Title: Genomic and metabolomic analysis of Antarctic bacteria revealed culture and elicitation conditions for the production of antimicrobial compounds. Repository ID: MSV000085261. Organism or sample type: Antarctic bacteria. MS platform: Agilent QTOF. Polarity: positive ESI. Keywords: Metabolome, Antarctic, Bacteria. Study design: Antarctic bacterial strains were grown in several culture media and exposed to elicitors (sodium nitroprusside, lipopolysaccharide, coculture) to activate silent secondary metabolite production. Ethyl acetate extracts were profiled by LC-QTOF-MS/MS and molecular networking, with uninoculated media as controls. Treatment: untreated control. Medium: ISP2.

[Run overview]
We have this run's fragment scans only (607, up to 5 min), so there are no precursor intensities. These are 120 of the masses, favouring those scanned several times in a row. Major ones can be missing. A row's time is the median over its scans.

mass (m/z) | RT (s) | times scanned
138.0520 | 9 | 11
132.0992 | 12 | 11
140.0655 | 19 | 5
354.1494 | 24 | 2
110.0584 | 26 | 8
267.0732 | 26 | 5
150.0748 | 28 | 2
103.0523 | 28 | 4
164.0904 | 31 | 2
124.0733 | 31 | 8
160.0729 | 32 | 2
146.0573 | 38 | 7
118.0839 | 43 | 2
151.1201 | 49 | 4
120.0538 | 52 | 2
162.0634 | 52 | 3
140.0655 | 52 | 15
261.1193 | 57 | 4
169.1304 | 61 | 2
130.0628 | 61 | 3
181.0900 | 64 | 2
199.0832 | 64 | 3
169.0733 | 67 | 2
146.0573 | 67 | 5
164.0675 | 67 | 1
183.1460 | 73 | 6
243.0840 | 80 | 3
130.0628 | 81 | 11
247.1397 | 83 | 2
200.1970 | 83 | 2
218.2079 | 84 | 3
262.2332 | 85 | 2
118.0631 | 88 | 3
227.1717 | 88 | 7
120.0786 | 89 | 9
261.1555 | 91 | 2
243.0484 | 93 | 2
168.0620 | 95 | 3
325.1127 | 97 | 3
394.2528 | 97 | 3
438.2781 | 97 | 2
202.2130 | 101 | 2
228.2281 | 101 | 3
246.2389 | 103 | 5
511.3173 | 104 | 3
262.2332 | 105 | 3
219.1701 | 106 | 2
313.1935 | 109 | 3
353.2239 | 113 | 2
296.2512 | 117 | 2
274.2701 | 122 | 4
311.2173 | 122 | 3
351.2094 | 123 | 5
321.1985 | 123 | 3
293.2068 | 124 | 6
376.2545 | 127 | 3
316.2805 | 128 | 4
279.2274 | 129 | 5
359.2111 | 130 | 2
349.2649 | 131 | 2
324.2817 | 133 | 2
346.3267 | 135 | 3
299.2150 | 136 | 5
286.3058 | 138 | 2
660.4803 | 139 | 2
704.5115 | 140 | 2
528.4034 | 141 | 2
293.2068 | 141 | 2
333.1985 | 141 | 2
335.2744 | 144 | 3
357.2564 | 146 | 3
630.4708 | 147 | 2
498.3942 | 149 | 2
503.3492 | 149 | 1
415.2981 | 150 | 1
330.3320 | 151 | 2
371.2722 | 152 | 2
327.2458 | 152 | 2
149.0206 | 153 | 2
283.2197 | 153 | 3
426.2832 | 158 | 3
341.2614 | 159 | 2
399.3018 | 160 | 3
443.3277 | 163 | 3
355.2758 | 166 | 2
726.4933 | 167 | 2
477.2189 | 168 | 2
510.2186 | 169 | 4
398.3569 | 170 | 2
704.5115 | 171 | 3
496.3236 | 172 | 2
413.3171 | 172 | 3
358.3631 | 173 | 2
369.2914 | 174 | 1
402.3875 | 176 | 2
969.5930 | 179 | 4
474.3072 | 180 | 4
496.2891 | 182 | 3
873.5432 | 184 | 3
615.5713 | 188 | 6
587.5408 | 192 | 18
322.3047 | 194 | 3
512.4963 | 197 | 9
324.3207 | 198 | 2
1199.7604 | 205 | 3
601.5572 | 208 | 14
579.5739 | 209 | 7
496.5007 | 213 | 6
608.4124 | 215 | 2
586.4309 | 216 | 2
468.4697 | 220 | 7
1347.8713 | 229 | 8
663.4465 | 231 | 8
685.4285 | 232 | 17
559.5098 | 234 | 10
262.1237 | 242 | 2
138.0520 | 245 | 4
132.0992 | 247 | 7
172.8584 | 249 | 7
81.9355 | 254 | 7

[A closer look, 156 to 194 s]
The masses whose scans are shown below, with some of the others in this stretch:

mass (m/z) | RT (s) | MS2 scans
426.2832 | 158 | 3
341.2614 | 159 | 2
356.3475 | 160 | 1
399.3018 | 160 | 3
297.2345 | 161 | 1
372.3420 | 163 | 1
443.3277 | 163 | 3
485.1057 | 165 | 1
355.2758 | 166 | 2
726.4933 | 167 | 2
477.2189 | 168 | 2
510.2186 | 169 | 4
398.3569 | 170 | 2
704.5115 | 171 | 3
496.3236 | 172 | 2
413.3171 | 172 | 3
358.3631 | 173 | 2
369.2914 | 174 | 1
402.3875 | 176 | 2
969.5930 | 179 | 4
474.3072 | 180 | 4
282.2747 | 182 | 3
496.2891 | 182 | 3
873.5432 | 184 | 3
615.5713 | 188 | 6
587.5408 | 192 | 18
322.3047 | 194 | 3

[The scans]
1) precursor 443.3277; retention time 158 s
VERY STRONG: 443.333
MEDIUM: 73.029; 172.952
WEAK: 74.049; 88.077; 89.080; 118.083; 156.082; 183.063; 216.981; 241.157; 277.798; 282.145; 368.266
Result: Reads as siloxane background ion. This scan alone may not settle the call.

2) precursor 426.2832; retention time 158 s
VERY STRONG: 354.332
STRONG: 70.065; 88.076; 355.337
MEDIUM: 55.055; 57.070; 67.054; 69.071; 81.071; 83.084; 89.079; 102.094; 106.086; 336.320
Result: Best ion formula, uncertain: C23H40NO6+.
Peak formulas, by exact mass:
  106.086 = C4H12NO2+
  88.076 = C4H10NO+
  83.084 = C6H11+
  81.071 = C6H9+
  70.065 = C4H8N+
  69.071 = C5H9+
  67.054 = C5H7+
  57.070 = C4H9+
  55.055 = C4H7+

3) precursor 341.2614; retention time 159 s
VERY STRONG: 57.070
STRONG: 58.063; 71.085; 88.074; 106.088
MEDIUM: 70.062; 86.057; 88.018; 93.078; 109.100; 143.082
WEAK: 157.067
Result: Best ion formula, uncertain: C18H38NaO4+. This ion alone may not settle the call.

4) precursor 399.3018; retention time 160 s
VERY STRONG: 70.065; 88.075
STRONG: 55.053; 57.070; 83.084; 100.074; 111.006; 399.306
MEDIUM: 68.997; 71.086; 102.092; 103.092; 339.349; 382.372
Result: Small ions: 88.075 C4H10NO+, 83.084 C6H11+, 71.086 C5H11+, 70.065 C4H8N+, 57.070 C4H9+, 55.053 C4H7+. Possible markers: 70.065 (proline immonium).

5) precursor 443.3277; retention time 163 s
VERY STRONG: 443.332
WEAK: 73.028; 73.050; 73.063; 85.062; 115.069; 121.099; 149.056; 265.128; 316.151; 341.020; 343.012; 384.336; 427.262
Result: Reads as siloxane background ion. This scan alone may not settle the call.

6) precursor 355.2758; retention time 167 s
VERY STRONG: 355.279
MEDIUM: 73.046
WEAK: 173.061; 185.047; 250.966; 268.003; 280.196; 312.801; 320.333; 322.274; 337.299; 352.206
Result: Reads as siloxane background ion. This scan alone may not settle the call.

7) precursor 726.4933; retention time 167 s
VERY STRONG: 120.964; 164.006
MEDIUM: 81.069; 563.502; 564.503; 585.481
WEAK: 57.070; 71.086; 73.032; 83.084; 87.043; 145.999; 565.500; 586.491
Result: Small ions: 87.043 C4H7O2+, 71.086 C5H11+, 57.070 C4H9+.

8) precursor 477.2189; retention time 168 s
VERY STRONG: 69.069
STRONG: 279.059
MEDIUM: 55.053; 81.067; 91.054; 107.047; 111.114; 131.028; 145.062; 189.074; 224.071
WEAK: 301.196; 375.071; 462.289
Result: Ion C27H34NaO6+, likely [M+Na]+ of C27H34O6; structure open. Likely class: Benzene and substituted derivatives. This scan alone may not settle the call.
Peak formulas, by exact mass:
  279.059 = C15H12NaO4+
  145.062 = C8H10NaO+
  107.047 = C5H8NaO+
  91.054 = C7H7+
  69.069 = C5H9+
  55.053 = C4H7+
Ranked candidates for C27H34O6 [M+Na]+:
  CC(C)C(=O)OCC(C)(C)C(OC(=O)c1ccccc1C(=O)OCc1ccccc1)C(C)C, p=0.44
  CCCC(=O)OCC(C)(C)C(OC(=O)c1ccccc1C(=O)OCc1ccccc1)C(C)C, p=0.07
  something else, p=0.49

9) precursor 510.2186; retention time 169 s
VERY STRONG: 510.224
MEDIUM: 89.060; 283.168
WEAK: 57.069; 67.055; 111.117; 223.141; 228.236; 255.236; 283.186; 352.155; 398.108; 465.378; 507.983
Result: Small ions: 111.117 C8H15+, 89.060 C4H9O2+, 67.055 C5H7+, 57.069 C4H9+. Possible markers: 89.060 (polyethylene glycol unit).

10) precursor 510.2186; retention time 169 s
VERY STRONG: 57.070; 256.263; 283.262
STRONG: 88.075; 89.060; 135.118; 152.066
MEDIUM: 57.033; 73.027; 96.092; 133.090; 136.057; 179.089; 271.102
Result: Small ions: 89.060 C4H9O2+, 88.075 C4H10NO+, 73.027 C3H5O2+, 57.070 C4H9+, 57.033 C3H5O+. Possible markers: 89.060 (polyethylene glycol unit).

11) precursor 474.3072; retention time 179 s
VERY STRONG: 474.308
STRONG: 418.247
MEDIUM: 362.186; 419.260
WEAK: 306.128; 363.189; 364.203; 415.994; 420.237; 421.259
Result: Best ion formula, uncertain: C28H45NO3P+.
Peak formulas, by exact mass:
  474.308 = C28H45NO3P+ (precursor)
  418.247 = C24H37NO3P+ (C4H8 lost)
  362.186 = C20H29NO3P+
Ranked candidates for C28H44NO3P [M+H]+:
  CC(C)(C)c1ccc(OP(N)(=O)Oc2ccc(C(C)(C)C)cc2C(C)(C)C)c(C(C)(C)C)c1 (in silico), p=0.13
  something else, p=0.87

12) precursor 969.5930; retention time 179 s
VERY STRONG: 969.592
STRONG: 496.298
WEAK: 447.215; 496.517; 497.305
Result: Best ion formula, uncertain: C56H88N2NaO6P2+. This ion alone may not settle the call.

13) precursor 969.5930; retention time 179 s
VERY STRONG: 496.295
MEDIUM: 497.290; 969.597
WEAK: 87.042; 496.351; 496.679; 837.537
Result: Best ion formula, uncertain: C56H88N2NaO6P2+. This ion alone may not settle the call.

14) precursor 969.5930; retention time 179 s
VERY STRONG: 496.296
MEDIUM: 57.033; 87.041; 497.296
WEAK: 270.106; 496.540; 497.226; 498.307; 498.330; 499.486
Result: Best ion formula, uncertain: C56H88N2NaO6P2+. This ion alone may not settle the call.
Peak formulas, by exact mass:
  496.540 = C33H70NO+
  57.033 = C3H5O+

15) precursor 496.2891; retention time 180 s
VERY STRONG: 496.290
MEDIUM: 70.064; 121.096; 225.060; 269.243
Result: Best ion formula, uncertain: C28H44NNaO3P+. This ion alone may not settle the call.

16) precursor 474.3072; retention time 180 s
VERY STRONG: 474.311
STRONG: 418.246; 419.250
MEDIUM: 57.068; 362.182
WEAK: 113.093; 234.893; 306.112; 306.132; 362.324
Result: Best ion formula, uncertain: C28H45NO3P+. This scan alone may not settle the call.

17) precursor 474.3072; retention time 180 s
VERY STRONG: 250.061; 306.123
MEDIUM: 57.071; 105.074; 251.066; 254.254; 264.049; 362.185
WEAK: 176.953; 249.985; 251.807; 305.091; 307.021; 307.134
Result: Ion C28H45NO3P+, likely [M+H]+ of C28H44NO3P; structure open. Likely class: Benzene and substituted derivatives.
Peak formulas, by exact mass:
  362.185 = C20H29NO3P+
  306.123 = C16H21NO3P+
  250.061 = C12H13NO3P+
  57.071 = C4H9+
Ranked candidates for C28H44NO3P [M+H]+:
  CC(C)(C)c1ccc(OP(N)(=O)Oc2ccc(C(C)(C)C)cc2C(C)(C)C)c(C(C)(C)C)c1 (in silico), p=0.18
  something else, p=0.82

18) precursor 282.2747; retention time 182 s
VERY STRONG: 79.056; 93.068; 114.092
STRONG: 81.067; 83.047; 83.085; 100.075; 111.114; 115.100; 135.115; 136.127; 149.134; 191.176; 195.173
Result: Unknown.

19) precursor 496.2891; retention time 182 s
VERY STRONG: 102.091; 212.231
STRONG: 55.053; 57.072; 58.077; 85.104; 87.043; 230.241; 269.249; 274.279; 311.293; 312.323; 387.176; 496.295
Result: Comes out with scan 17, and the two masses fit one molecule, C28H44NO3P, as [M+H]+ there and [M+Na]+ here. The ion is then C28H44NNaO3P+.

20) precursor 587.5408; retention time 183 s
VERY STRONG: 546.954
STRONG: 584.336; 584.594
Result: The ion is C36H72N2NaO2+. This ion alone may not settle the call.

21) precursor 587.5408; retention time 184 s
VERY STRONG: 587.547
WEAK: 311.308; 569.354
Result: [M+Na]+ of C36H72N2O2; a weak lead is N-[2-(hexadecanoylamino)ethyl]octadecanamide, CCCCCCCCCCCCCCCCCC(=O)NCCNC(=O)CCCCCCCCCCCCCCC or something close to it. This ion alone may not settle the call.
Peak formulas, by exact mass:
  587.547 = C36H72N2NaO2+ (precursor)
  311.308 = C19H39N2O+

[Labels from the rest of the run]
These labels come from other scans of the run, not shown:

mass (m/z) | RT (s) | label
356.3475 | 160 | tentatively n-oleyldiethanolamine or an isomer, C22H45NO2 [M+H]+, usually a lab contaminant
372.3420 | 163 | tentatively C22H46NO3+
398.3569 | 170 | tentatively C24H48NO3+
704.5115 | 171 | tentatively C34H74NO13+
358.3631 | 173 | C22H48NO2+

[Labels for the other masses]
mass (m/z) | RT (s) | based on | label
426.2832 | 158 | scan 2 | tentatively C23H40NO6+
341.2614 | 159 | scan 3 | tentatively C18H38NaO4+
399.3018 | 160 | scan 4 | unknown
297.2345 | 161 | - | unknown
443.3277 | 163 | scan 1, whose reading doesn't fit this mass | unknown
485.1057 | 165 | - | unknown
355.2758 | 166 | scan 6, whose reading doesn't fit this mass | unknown
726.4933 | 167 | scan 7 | unknown
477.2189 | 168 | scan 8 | probably C27H34O6 [M+Na]+
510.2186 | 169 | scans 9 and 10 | unknown
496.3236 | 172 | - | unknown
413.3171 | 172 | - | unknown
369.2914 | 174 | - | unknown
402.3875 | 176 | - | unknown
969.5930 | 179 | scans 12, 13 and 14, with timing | probably [2M+Na]+ of the molecule that gives 474.3072 (C28H44NO3P)
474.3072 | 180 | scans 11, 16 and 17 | probably C28H44NO3P [M+H]+
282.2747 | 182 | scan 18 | unknown
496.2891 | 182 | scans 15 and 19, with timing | probably [M+Na]+ of the molecule that gives 474.3072 (C28H44NO3P)
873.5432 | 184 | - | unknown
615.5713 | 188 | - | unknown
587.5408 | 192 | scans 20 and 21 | tentatively N-[2-(hexadecanoylamino)ethyl]octadecanamide or an isomer, C36H72N2O2 [M+Na]+, usually a lab contaminant
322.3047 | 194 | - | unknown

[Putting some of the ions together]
- At 180 s, 3 masses probably come from one molecule, C28H44NO3P: 474.3072 [M+H]+, 496.2891 [M+Na]+ and 969.5930 [2M+Na]+.